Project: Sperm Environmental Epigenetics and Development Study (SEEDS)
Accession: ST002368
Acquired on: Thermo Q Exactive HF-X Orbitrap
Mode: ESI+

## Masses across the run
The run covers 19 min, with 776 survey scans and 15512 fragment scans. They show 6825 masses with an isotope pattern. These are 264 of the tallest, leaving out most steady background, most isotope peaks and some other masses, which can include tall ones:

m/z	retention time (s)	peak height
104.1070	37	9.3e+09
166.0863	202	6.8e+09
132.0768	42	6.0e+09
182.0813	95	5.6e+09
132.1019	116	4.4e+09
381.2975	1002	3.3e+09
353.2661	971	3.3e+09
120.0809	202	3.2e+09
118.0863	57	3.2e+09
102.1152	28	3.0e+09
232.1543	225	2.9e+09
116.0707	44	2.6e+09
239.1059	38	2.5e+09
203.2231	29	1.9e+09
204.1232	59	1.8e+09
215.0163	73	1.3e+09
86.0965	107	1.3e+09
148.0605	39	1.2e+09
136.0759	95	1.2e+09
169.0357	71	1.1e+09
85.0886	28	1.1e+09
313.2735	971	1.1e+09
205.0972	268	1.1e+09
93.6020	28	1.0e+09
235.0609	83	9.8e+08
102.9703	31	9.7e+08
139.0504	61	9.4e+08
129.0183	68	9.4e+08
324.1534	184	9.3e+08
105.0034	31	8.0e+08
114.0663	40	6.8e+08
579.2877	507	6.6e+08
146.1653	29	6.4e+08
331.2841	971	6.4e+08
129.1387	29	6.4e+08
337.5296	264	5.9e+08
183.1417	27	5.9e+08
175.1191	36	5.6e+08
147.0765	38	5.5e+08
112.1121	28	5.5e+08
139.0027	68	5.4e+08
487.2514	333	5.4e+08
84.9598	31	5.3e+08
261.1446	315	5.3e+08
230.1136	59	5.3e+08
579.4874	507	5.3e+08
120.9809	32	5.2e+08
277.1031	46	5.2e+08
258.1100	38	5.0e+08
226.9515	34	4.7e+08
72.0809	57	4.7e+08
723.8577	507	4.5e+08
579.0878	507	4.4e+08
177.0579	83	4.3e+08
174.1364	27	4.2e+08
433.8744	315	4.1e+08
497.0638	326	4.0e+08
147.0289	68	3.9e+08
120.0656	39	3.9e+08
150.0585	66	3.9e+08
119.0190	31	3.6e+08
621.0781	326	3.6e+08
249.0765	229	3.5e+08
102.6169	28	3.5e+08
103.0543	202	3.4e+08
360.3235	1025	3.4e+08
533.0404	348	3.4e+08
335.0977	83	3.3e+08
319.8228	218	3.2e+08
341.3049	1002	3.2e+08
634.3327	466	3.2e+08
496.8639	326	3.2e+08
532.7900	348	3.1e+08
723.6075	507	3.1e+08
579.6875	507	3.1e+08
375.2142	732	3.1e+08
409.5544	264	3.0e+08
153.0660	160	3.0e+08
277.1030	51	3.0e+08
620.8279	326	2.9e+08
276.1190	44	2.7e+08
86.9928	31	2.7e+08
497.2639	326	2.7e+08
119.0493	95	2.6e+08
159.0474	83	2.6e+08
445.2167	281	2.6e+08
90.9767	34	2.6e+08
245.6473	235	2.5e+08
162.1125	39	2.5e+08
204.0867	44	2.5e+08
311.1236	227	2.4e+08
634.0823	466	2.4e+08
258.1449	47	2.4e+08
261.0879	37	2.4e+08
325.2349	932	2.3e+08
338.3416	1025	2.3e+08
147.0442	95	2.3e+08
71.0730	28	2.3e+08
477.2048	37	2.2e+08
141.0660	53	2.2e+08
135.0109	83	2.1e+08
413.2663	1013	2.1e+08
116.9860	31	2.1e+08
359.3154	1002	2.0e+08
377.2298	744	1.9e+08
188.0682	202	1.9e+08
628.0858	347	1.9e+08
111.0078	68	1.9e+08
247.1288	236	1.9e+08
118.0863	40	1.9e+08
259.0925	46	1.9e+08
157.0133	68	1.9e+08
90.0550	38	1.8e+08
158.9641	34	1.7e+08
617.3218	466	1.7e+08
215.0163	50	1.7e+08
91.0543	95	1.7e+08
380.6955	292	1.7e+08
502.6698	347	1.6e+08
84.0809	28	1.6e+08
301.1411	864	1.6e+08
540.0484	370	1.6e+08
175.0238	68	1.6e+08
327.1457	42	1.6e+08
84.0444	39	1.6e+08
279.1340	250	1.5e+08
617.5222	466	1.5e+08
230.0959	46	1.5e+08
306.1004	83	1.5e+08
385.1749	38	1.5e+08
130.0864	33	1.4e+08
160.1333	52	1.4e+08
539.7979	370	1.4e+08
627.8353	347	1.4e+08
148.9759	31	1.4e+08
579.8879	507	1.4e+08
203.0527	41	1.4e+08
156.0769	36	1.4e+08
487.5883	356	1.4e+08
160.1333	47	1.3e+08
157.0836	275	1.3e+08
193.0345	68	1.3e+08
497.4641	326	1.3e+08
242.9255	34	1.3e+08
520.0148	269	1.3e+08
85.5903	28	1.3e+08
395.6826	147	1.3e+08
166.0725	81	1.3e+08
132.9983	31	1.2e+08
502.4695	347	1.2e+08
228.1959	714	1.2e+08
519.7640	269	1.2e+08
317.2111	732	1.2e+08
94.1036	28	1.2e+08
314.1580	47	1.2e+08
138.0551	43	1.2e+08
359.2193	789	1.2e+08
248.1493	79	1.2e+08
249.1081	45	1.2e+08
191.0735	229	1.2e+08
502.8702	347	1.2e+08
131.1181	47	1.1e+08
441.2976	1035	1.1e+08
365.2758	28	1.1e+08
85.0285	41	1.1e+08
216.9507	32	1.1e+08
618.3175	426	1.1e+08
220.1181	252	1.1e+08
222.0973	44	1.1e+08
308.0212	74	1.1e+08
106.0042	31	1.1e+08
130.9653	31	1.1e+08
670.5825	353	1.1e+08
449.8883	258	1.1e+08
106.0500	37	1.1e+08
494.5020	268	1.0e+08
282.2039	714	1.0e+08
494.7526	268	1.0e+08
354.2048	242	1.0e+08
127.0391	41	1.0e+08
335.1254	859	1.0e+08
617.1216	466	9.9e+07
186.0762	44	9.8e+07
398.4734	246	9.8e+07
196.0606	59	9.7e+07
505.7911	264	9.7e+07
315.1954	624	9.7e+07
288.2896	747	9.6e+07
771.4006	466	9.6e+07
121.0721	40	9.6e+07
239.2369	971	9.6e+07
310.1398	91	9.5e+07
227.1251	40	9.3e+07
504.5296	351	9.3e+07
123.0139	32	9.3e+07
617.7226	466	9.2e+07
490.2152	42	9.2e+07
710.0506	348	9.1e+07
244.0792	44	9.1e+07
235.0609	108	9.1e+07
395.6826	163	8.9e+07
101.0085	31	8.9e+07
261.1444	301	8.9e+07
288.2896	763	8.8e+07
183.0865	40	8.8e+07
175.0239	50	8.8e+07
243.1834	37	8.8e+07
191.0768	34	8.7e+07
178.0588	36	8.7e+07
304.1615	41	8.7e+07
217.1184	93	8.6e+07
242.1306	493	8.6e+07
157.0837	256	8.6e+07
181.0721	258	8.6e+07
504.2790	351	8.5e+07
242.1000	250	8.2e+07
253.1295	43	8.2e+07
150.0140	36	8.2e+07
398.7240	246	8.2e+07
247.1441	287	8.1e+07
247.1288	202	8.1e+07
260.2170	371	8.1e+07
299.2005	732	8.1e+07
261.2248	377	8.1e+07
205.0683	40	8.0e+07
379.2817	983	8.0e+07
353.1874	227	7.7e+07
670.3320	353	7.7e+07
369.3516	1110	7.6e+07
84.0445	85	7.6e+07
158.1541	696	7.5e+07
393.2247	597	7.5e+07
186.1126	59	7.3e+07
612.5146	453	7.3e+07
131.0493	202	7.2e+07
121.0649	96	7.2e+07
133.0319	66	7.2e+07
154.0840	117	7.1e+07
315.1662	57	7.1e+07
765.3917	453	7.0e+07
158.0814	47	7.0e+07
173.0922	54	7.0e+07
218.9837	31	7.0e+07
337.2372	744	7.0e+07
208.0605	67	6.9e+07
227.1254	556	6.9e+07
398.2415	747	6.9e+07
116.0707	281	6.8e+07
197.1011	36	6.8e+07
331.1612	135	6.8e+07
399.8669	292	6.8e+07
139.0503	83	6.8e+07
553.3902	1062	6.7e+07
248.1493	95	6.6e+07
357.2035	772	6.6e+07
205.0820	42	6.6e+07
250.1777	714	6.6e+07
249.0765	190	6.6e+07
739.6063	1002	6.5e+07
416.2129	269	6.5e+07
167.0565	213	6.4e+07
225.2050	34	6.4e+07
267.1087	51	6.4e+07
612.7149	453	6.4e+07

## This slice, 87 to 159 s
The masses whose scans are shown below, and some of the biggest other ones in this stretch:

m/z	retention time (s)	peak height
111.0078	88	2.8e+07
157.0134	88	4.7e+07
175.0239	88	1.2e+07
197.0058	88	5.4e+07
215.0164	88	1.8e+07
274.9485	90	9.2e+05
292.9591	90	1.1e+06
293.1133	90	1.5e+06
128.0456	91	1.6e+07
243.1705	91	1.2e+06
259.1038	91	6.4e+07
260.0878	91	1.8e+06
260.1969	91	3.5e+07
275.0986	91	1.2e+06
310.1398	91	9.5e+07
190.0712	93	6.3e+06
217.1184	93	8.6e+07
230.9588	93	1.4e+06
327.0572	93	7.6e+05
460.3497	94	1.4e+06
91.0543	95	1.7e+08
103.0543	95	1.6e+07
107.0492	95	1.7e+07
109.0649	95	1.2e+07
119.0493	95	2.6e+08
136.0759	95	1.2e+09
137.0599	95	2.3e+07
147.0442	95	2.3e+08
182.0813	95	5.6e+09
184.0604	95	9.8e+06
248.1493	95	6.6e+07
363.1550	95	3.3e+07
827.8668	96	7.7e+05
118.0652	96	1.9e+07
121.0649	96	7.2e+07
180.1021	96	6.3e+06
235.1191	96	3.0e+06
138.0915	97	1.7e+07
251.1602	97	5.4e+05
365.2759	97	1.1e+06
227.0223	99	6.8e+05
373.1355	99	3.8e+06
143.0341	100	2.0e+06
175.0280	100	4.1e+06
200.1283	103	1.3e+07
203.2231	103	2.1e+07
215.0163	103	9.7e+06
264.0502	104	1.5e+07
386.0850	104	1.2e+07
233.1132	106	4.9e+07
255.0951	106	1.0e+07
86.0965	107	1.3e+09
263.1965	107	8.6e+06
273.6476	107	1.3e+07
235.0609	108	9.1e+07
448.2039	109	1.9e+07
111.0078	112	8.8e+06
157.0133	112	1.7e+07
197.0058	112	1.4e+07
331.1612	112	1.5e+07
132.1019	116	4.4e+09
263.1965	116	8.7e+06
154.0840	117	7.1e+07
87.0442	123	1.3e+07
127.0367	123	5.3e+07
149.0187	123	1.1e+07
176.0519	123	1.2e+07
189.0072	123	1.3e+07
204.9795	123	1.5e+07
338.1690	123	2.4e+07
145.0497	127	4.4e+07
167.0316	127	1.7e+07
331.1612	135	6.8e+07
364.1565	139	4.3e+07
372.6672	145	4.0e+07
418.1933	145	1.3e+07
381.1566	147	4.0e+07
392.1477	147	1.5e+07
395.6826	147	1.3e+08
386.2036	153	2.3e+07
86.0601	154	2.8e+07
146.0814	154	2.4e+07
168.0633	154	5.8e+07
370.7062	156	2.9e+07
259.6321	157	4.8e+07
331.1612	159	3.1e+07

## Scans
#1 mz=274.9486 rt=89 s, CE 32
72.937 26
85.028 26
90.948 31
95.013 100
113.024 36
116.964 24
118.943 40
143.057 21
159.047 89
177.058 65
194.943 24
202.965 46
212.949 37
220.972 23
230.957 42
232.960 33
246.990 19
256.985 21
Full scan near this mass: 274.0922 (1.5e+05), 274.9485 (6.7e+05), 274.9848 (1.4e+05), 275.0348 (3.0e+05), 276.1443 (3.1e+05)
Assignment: No confident match or formula.

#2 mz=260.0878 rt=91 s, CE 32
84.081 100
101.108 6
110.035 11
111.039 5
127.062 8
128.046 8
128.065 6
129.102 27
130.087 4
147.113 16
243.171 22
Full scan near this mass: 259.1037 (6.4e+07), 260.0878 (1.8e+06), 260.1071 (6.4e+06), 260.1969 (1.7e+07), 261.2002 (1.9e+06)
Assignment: Ion C9H14N3O6+, likely [M+H]+ of C9H13N3O6; structure open.
Ranked candidates for C9H13N3O6 [M+H]+: Nc1c(C(=O)O)ncn1C1OC(CO)C(O)C1O (0.32); none of these (0.68)
Assigned peaks: 84.081 C5H10N+; 110.035 C4H4N3O+; 128.046 C4H6N3O2+; 129.102 C6H13N2O+; 130.087 C6H12NO2+

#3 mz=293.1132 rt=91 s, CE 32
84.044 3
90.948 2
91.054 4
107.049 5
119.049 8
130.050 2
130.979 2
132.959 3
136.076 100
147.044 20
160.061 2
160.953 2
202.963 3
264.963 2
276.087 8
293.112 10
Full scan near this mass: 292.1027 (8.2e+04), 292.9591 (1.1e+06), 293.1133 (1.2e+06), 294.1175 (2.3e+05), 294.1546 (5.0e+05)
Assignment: Ion C14H17N2O5+, likely [M+H]+ of C14H16N2O5; structure open. Class: Carboxylic acids and derivatives. The spectrum may be mixed.
Ranked candidates: NC(Cc1ccc(O)cc1)C(=O)N1C(=O)CCC1C(=O)O as [M+H]+ (in silico) (0.14); tyrosylglutamic acid, NC(Cc1ccc(O)cc1)C(=O)NC(CCC(=O)O)C(=O)O as [M+H-H2O]+ (0.12); none of these (0.74)
Assigned peaks: 107.049 C7H7O+; 119.049 C8H7O+; 136.076 C8H10NO+; 147.044 C9H7O2+; 276.087 C14H14NO5+ loss of NH3; 293.112 C14H17N2O5+ precursor

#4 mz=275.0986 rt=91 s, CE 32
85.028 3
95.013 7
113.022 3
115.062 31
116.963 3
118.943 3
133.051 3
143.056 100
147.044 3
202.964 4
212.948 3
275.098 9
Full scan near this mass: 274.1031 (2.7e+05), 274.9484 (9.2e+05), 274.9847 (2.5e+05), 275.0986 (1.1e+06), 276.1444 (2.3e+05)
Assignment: Ion C9H15N4O6+, likely [M+H]+ of C9H14N4O6; structure open.
Assigned peaks: 95.013 C5H3O2+; 143.056 C4H7N4O2+; 275.098 C9H15N4O6+ precursor

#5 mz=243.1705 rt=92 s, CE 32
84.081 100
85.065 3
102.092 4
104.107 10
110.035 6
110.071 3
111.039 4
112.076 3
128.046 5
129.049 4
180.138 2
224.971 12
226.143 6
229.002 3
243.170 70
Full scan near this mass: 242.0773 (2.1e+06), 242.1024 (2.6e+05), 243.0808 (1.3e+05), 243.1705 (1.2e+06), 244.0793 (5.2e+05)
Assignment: Composition C12H23N2O3+; not identified further. Class: Carboxylic acids and derivatives.
Assigned peaks: 84.081 C5H10N+; 102.092 C5H12NO+; 104.107 C5H14NO+; 226.143 C12H20NO3+ loss of NH3; 243.170 C12H23N2O3+ precursor

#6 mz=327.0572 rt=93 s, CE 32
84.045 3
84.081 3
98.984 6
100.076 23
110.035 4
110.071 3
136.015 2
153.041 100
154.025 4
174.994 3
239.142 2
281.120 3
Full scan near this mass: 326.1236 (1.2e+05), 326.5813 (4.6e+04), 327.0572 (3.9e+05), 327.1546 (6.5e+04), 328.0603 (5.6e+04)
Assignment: Ranked ion formulas (unconfirmed): C11H11N4O8+, score 0.82. If right, neutral C11H10N4O8, [M+H]+. Assuming C11H11N4O8+: assigned product ions: 153.041 C5H5N4O2+, 110.035 C4H4N3O+.

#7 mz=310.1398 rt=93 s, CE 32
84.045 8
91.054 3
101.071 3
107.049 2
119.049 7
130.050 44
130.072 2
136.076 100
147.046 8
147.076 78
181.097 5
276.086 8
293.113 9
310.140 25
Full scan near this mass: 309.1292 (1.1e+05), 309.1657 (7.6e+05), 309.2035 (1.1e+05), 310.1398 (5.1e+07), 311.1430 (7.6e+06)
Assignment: [M+H]+ of C14H19N3O5; probably tyrosylglutamine, NC(=O)CCC(NC(=O)C(N)Cc1ccc(O)cc1)C(=O)O or a near isomer. Class: Carboxylic acids and derivatives.
Assigned peaks: 84.045 C4H6NO+; 119.049 C8H7O+; 130.050 C5H8NO3+; 136.076 C8H10NO+; 147.076 C5H11N2O3+; 181.097 C9H13N2O2+; 293.113 C14H17N2O5+ loss of NH3; 310.140 C14H20N3O5+ precursor

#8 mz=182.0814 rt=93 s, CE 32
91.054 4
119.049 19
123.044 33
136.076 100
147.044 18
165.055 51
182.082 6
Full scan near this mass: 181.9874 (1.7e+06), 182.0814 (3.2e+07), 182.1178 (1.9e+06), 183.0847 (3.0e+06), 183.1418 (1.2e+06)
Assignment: Tyrosine, C9H11NO3, [M+H]+, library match (level 2). SMILES NC(Cc1ccc(O)cc1)C(=O)O. Class: Organic acids and derivatives > Carboxylic acids and derivatives.
Assigned peaks: 91.054 C7H7+ loss of C2H5NO3; 119.049 C8H7O+ loss of CH5NO2; 123.044 C7H7O2+ loss of C2H5NO; 136.076 C8H10NO+ loss of CH2O2; 147.044 C9H7O2+ loss of H2O + NH3; 165.055 C9H9O3+ loss of NH3; 182.082 C9H12NO3+ precursor

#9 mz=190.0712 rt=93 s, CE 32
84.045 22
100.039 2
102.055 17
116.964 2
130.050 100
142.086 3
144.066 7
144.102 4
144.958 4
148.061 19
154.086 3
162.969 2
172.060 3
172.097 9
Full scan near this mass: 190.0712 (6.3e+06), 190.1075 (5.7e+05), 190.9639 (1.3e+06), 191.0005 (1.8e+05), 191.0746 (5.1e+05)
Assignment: N-acetyl-dl-glutamic acid, C7H11NO5, [M+H]+, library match (level 2). SMILES CC(=O)NC(CCC(=O)O)C(=O)O Stereochemistry is not determined. Class: Organic acids and derivatives / Carboxylic acids and derivatives.
Assigned peaks: 84.045 C4H6NO+; 102.055 C4H8NO2+ loss of C3H4O3; 130.050 C5H8NO3+ (piece *CC(NC(C)=O)C(=O)O); 144.066 C6H10NO3+ loss of CH2O2; 148.061 C5H10NO4+ loss of C2H2O; 172.060 C7H10NO4+ loss of H2O

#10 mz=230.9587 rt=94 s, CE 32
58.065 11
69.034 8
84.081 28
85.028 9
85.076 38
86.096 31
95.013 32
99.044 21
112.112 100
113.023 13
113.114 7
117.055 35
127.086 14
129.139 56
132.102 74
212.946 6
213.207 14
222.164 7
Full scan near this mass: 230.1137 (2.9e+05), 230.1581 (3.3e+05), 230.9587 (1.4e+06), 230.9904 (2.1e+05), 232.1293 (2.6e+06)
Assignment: By mass alone: 95.013 C5H3O2+.

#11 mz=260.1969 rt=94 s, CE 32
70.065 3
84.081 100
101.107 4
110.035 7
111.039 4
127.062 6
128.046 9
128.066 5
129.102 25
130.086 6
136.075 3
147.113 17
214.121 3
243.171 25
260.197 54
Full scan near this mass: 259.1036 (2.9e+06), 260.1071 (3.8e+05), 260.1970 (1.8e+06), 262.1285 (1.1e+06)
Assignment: [M+H]+ of H-Lys-Leu-OH (C12H25N3O3); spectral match. CC(C)CC(NC(=O)C(N)CCCCN)C(=O)O A positional isomer or stereoisomer could give the same spectrum. Compound class: Organic acids and derivatives / Carboxylic acids and derivatives.
Assigned peaks: 84.081 C5H10N+; 101.107 C5H13N2+; 129.102 C6H13N2O+; 130.086 C6H12NO2+; 147.113 C6H15N2O2+; 243.171 C12H23N2O3+ loss of NH3; 260.197 C12H26N3O3+ precursor

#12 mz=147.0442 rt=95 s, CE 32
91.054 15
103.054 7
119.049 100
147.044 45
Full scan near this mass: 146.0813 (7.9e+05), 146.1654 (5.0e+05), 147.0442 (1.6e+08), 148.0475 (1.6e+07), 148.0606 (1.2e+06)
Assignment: Appears at about the same time as scan 8, whose fragments include this mass, so it may be a piece broken off in the ion source. From this scan alone: Composition C9H7O2+; not identified further. Possibly formed in the source.
Assigned peaks: 91.054 C7H7+ loss of C2O2; 103.054 C8H7+ loss of CO2; 119.049 C8H7O+ loss of CO; 147.044 C9H7O2+ precursor

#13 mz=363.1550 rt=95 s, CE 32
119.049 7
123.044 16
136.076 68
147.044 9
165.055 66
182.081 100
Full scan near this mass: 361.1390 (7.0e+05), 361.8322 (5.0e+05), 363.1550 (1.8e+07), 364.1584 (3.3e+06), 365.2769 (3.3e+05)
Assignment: Elutes with scan 8, and together they fit one molecule, C9H11NO3, as [M+H]+ there and [2M+H]+ here. So this ion is probably C18H23N2O6+.
Assigned peaks: 119.049 C8H7O+; 123.044 C7H7O2+; 136.076 C8H10NO+; 147.044 C9H7O2+; 165.055 C9H9O3+; 182.081 C9H12NO3+

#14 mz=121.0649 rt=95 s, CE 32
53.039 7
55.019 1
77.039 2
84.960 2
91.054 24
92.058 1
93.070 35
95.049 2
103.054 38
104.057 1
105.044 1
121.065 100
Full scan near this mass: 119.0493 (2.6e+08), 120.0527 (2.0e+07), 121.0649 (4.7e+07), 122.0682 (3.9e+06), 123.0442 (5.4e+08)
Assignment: Composition C8H9O+; not identified further. Possibly formed in the source.
Assigned peaks: 53.039 C4H5+ loss of C4H4O; 77.039 C6H5+ loss of C2H4O; 91.054 C7H7+ loss of CH2O; 93.070 C7H9+ loss of CO; 95.049 C6H7O+ loss of C2H2; 103.054 C8H7+ loss of H2O; 121.065 C8H9O+ precursor

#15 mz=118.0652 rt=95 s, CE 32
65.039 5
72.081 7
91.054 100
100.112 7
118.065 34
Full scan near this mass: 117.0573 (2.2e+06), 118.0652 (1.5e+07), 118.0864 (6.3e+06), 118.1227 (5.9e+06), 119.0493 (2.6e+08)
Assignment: Composition C8H8N+; not identified further. Class: Indoles and derivatives.
Assigned peaks: 65.039 C5H5+ loss of C3H3N; 91.054 C7H7+ loss of HCN; 118.065 C8H8N+ precursor

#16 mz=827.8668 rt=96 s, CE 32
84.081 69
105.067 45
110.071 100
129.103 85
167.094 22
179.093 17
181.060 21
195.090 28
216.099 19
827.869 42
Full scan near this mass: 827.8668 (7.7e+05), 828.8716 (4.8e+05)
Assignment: By mass alone: 129.103 C6H13N2O+, 110.071 C5H8N3+, 84.081 C5H10N+.

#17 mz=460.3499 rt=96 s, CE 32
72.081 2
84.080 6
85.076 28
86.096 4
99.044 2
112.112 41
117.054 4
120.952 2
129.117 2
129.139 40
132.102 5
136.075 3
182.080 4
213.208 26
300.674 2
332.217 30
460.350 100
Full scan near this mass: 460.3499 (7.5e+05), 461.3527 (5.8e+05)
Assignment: By mass alone: 136.075 C8H10NO+, 132.102 C6H14NO2+, 129.139 C7H17N2+, 117.054 C5H9O3+, 112.112 C7H14N+, 86.096 C5H12N+, 85.076 C4H9N2+, 72.081 C4H10N+.

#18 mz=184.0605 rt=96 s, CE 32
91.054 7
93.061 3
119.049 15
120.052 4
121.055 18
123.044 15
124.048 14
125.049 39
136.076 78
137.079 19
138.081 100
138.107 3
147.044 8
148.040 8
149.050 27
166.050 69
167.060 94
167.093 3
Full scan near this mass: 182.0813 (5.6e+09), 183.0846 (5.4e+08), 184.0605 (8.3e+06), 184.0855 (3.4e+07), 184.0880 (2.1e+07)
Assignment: Composition C8H10NO4+; not identified further. This ion alone may not settle the call. Some main peaks are unassigned, so the spectrum may be mixed. The spectrum may be mixed.

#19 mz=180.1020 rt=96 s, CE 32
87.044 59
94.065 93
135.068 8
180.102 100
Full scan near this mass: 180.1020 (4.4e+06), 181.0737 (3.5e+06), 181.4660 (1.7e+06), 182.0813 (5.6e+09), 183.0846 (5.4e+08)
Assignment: Composition C10H14NO2+; not identified further.
Assigned peaks: 87.044 C4H7O2+ loss of C6H7N; 94.065 C6H8N+ loss of C4H6O2; 180.102 C10H14NO2+ precursor

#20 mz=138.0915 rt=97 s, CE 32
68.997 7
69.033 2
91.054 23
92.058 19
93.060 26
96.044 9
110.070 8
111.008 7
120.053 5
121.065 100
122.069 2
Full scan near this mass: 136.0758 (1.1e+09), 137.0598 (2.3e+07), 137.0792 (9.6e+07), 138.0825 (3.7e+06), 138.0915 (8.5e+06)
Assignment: Appears at about the same time as scan 14, and together they fit one molecule, C8H8O, as [M+H]+ there and [M+NH4]+ here. Going by this scan only: Losses from the precursor: NH3 to 121.065. Ranked ion formulas (unconfirmed): C8H12NO+, score 0.87. Assuming C8H12NO+: fragments: 121.065 C8H9O+, 96.044 C5H6NO+, 91.054 C7H7+. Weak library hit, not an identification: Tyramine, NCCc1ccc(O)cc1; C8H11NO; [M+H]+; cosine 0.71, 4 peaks. The spectrum may be mixed.

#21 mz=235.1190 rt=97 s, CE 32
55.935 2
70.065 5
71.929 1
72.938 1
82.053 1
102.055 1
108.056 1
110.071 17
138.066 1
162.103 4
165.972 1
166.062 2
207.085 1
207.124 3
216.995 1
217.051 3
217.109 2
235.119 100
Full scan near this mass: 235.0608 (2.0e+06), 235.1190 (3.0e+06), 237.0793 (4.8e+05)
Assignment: Formula C11H14N4O2, ion [M+H]+. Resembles Cyclo(his-pro) (O=C1NC(Cc2cnc[nH]2)C(=O)N2CCCC12) but not peak for peak; possibly an isomer. Belongs to Organic acids and derivatives > Carboxylic acids and derivatives.
Assigned peaks: 70.065 C4H8N+; 110.071 C5H8N3+; 138.066 C6H8N3O+ loss of C5H7NO; 162.103 C9H12N3+ loss of C2H3NO2; 166.062 C7H8N3O2+ loss of C4H7N; 207.124 C10H15N4O+ loss of CO; 217.109 C11H13N4O+ loss of H2O; 235.119 C11H15N4O2+ precursor

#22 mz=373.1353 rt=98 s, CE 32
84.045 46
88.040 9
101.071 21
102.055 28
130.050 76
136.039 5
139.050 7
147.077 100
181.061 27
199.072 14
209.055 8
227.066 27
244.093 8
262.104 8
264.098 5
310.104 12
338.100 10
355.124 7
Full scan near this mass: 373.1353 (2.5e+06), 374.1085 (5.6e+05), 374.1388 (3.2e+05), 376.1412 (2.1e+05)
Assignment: Composition C14H21N4O8+; not identified further.
Assigned peaks: 84.045 C4H6NO+; 88.040 C3H6NO2+; 101.071 C4H9N2O+; 102.055 C4H8NO2+; 130.050 C5H8NO3+; 136.039 C7H6NO2+; 139.050 C6H7N2O2+; 147.077 C5H11N2O3+; 181.061 C8H9N2O3+; 199.072 C8H11N2O4+; 209.055 C9H9N2O4+; 227.066 C9H11N2O5+; 244.093 C9H14N3O5+; 262.104 C9H16N3O6+; 264.098 C12H14N3O4+; 310.104 C13H16N3O6+ loss of CH5NO2

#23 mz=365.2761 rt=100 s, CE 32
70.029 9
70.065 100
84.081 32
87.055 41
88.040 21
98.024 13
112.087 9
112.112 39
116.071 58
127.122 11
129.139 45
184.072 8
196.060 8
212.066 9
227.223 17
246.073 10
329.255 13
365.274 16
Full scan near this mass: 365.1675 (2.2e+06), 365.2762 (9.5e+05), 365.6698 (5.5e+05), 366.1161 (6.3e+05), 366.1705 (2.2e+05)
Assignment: By mass alone: 129.139 C7H17N2+, 116.071 C5H10NO2+, 112.112 C7H14N+, 112.087 C5H10N3+, 98.024 C4H4NO2+, 88.040 C3H6NO2+, 87.055 C3H7N2O+, 84.081 C5H10N+, 70.065 C4H8N+, 70.029 C3H4NO+. The spectrum may be mixed.

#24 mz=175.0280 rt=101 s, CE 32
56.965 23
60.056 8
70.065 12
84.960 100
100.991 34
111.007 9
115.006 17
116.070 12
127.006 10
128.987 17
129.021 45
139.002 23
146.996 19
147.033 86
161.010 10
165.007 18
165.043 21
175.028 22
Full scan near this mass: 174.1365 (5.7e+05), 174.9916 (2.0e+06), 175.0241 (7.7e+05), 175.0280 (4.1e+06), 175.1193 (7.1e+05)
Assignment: Losses from the precursor: CO to 147.033, CH2O2 to 129.021. By mass alone: 70.065 C4H8N+. The spectrum may be mixed.

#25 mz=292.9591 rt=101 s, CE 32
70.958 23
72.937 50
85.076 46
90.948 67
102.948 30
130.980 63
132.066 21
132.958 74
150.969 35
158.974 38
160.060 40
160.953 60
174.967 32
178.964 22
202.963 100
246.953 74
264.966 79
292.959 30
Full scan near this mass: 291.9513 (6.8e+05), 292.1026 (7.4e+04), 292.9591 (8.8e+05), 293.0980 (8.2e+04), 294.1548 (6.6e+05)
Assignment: Reads as inorganic or metal-containing ion.

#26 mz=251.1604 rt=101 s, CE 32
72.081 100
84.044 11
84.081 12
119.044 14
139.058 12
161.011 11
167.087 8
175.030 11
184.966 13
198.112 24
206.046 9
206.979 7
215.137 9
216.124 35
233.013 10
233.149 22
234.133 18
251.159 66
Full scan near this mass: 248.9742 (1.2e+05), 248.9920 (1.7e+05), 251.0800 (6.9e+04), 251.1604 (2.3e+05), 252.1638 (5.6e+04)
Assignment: Losses from the precursor: H2O to 233.149, H2O + NH3 to 216.124. By mass alone: 84.081 C5H10N+, 72.081 C4H10N+.

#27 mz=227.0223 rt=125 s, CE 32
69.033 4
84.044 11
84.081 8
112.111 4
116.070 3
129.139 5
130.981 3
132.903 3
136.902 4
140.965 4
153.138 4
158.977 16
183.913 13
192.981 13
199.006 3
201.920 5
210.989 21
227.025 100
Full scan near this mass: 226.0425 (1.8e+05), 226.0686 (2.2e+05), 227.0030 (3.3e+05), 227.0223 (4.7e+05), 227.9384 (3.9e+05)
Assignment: Reads as inorganic or metal-containing ion. The spectrum may be mixed.

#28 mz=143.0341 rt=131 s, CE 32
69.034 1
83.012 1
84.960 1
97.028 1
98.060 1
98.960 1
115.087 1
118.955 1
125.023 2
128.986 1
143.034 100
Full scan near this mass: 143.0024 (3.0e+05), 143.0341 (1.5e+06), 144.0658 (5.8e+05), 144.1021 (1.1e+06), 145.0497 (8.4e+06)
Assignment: Ion C6H7O4+, likely [M+H]+ of C6H6O4; structure open.

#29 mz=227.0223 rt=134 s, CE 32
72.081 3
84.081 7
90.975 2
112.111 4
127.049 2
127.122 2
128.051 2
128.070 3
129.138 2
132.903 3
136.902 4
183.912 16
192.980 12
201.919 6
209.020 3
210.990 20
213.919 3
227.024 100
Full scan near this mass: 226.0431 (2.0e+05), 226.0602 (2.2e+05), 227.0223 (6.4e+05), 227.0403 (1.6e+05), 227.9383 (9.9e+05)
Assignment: Reads as inorganic or metal-containing ion.

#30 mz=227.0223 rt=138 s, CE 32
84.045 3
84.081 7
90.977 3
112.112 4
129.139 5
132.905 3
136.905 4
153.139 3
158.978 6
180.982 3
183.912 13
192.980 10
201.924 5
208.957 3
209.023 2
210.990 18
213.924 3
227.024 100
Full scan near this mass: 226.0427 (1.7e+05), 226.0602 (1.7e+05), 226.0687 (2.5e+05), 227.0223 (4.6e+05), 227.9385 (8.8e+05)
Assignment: Reads as inorganic or metal-containing ion. The spectrum may be mixed.

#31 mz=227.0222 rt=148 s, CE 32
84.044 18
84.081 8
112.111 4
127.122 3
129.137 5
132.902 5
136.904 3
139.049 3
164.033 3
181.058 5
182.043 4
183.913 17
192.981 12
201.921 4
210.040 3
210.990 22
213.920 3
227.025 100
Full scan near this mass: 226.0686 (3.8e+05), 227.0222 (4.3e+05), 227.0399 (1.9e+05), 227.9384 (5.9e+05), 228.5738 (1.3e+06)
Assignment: Reads as metal adduct ion. The spectrum may be mixed.

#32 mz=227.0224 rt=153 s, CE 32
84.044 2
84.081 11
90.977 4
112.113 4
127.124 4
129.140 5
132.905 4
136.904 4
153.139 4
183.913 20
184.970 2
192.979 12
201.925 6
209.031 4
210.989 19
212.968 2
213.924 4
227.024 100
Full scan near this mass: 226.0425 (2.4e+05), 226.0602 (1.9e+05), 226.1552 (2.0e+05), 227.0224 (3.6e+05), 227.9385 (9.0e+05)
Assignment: Reads as inorganic or metal-containing ion. A better scan would help confirm this. The spectrum may be mixed.

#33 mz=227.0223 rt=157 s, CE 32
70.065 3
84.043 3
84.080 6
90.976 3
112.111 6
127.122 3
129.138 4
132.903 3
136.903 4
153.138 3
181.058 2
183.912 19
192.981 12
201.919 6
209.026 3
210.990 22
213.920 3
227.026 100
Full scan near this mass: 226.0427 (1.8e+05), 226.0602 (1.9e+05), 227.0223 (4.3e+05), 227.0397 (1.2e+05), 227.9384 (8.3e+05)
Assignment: Reads as inorganic or metal-containing ion.

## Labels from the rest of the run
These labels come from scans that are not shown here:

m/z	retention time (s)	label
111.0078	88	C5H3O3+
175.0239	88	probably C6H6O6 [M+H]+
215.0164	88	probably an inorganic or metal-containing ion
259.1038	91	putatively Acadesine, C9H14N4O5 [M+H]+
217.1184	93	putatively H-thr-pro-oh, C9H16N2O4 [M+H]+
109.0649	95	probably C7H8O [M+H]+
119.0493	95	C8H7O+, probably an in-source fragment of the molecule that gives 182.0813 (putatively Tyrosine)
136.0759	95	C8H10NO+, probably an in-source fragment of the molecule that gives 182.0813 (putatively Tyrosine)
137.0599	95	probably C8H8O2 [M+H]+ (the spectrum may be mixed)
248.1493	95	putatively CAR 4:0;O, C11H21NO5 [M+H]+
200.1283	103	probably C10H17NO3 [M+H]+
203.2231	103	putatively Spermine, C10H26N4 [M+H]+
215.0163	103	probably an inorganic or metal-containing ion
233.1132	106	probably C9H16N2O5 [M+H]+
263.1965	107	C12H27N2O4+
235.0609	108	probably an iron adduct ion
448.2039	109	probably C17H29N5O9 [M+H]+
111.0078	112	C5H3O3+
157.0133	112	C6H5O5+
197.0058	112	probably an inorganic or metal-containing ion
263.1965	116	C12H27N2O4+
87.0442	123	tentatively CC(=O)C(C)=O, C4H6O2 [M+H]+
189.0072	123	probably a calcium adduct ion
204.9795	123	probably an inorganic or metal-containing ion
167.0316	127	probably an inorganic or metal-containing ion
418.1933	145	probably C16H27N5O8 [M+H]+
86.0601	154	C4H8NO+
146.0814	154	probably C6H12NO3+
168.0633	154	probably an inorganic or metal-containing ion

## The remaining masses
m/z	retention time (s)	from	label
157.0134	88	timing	probably [M+H-H2O]+ of the molecule that gives 175.0239 (C6H6O6)
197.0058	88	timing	probably [M+Na]+ of the molecule that gives 175.0239 (C6H6O6)
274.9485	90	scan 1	unlabelled
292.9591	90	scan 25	probably an inorganic or metal-containing ion
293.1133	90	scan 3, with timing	probably [M+H-NH3]+ of the molecule that gives 310.1398 (likely tyrosylglutamine or an isomer)
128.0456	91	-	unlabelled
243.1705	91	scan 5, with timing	probably [M+H-NH3]+ of the molecule that gives 260.1969 (putatively H-Lys-Leu-OH or an isomer)
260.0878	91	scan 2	probably C9H13N3O6 [M+H]+
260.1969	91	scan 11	putatively H-Lys-Leu-OH or an isomer, C12H25N3O3 [M+H]+
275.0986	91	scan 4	probably C9H14N4O6 [M+H]+
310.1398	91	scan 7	likely tyrosylglutamine or an isomer, C14H19N3O5 [M+H]+
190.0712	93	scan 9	putatively N-acetyl-dl-glutamic acid, C7H11NO5 [M+H]+
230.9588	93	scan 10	unlabelled
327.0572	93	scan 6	unlabelled
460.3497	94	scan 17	unlabelled
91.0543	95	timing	probably [M+H-H2O]+ of the molecule that gives 109.0649 (C7H8O)
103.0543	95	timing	probably [M+H-H2O]+ of the molecule that gives 121.0649 (C8H8O)
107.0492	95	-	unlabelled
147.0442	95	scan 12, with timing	C9H7O2+, probably an in-source fragment of the molecule that gives 182.0813 (putatively Tyrosine)
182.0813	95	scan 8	putatively Tyrosine, C9H11NO3 [M+H]+
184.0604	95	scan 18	probably C8H10NO4+ (the spectrum may be mixed)
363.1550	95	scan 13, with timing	probably [2M+H]+ of the molecule that gives 182.0813 (putatively Tyrosine)
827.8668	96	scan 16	unlabelled
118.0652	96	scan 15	C8H8N+
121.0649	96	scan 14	C8H9O+, which with 138.0915 and 103.0543 fits [M+H]+ of C8H8O
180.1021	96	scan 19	C10H14NO2+
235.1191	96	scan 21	tentatively Cyclo(his-pro) or an isomer, C11H14N4O2 [M+H]+
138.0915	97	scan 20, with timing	probably [M+NH4]+ of the molecule that gives 121.0649 (C8H8O)
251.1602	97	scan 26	unlabelled
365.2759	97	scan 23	unlabelled
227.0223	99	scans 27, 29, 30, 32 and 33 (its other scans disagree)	probably an inorganic or metal-containing ion
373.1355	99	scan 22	C14H21N4O8+
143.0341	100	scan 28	probably C6H6O4 [M+H]+
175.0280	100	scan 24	unlabelled
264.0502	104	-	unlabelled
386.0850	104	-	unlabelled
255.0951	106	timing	probably [M+Na]+ of the molecule that gives 233.1132 (C9H16N2O5)
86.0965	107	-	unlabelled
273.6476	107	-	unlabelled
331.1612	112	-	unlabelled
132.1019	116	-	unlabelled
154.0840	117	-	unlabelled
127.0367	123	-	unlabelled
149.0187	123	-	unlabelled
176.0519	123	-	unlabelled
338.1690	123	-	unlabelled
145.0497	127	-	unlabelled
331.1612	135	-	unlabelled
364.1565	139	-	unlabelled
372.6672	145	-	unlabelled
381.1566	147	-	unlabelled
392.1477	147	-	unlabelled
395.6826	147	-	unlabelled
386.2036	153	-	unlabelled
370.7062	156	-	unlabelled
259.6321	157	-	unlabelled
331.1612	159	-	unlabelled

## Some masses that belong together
- At 88 s, 3 masses probably come from one molecule, C6H6O6: 175.0239 [M+H]+, 197.0058 [M+Na]+ and 157.0134 [M+H-H2O]+.
- At 91 s, 2 masses probably come from one molecule, likely tyrosylglutamine or an isomer (C14H19N3O5): 310.1398 [M+H]+ and 293.1133 [M+H-NH3]+.
- At 91 s, 2 masses probably come from one molecule, putatively H-Lys-Leu-OH or an isomer (C12H25N3O3): 260.1969 [M+H]+ and 243.1705 [M+H-NH3]+.
- At 95 s, 5 masses probably come from one molecule, putatively Tyrosine (C9H11NO3): 182.0813 [M+H]+, 363.1550 [2M+H]+, 119.0493 fragment, 136.0759 fragment and 147.0442 fragment.
- At 95 s, 2 masses probably come from one molecule, C7H8O: 109.0649 [M+H]+ and 91.0543 [M+H-H2O]+.
- At 96 s, 3 masses probably come from one molecule, C8H8O: 121.0649 [M+H]+, 138.0915 [M+NH4]+ and 103.0543 [M+H-H2O]+.
- At 106 s, 2 masses probably come from one molecule, C9H16N2O5: 233.1132 [M+H]+ and 255.0951 [M+Na]+.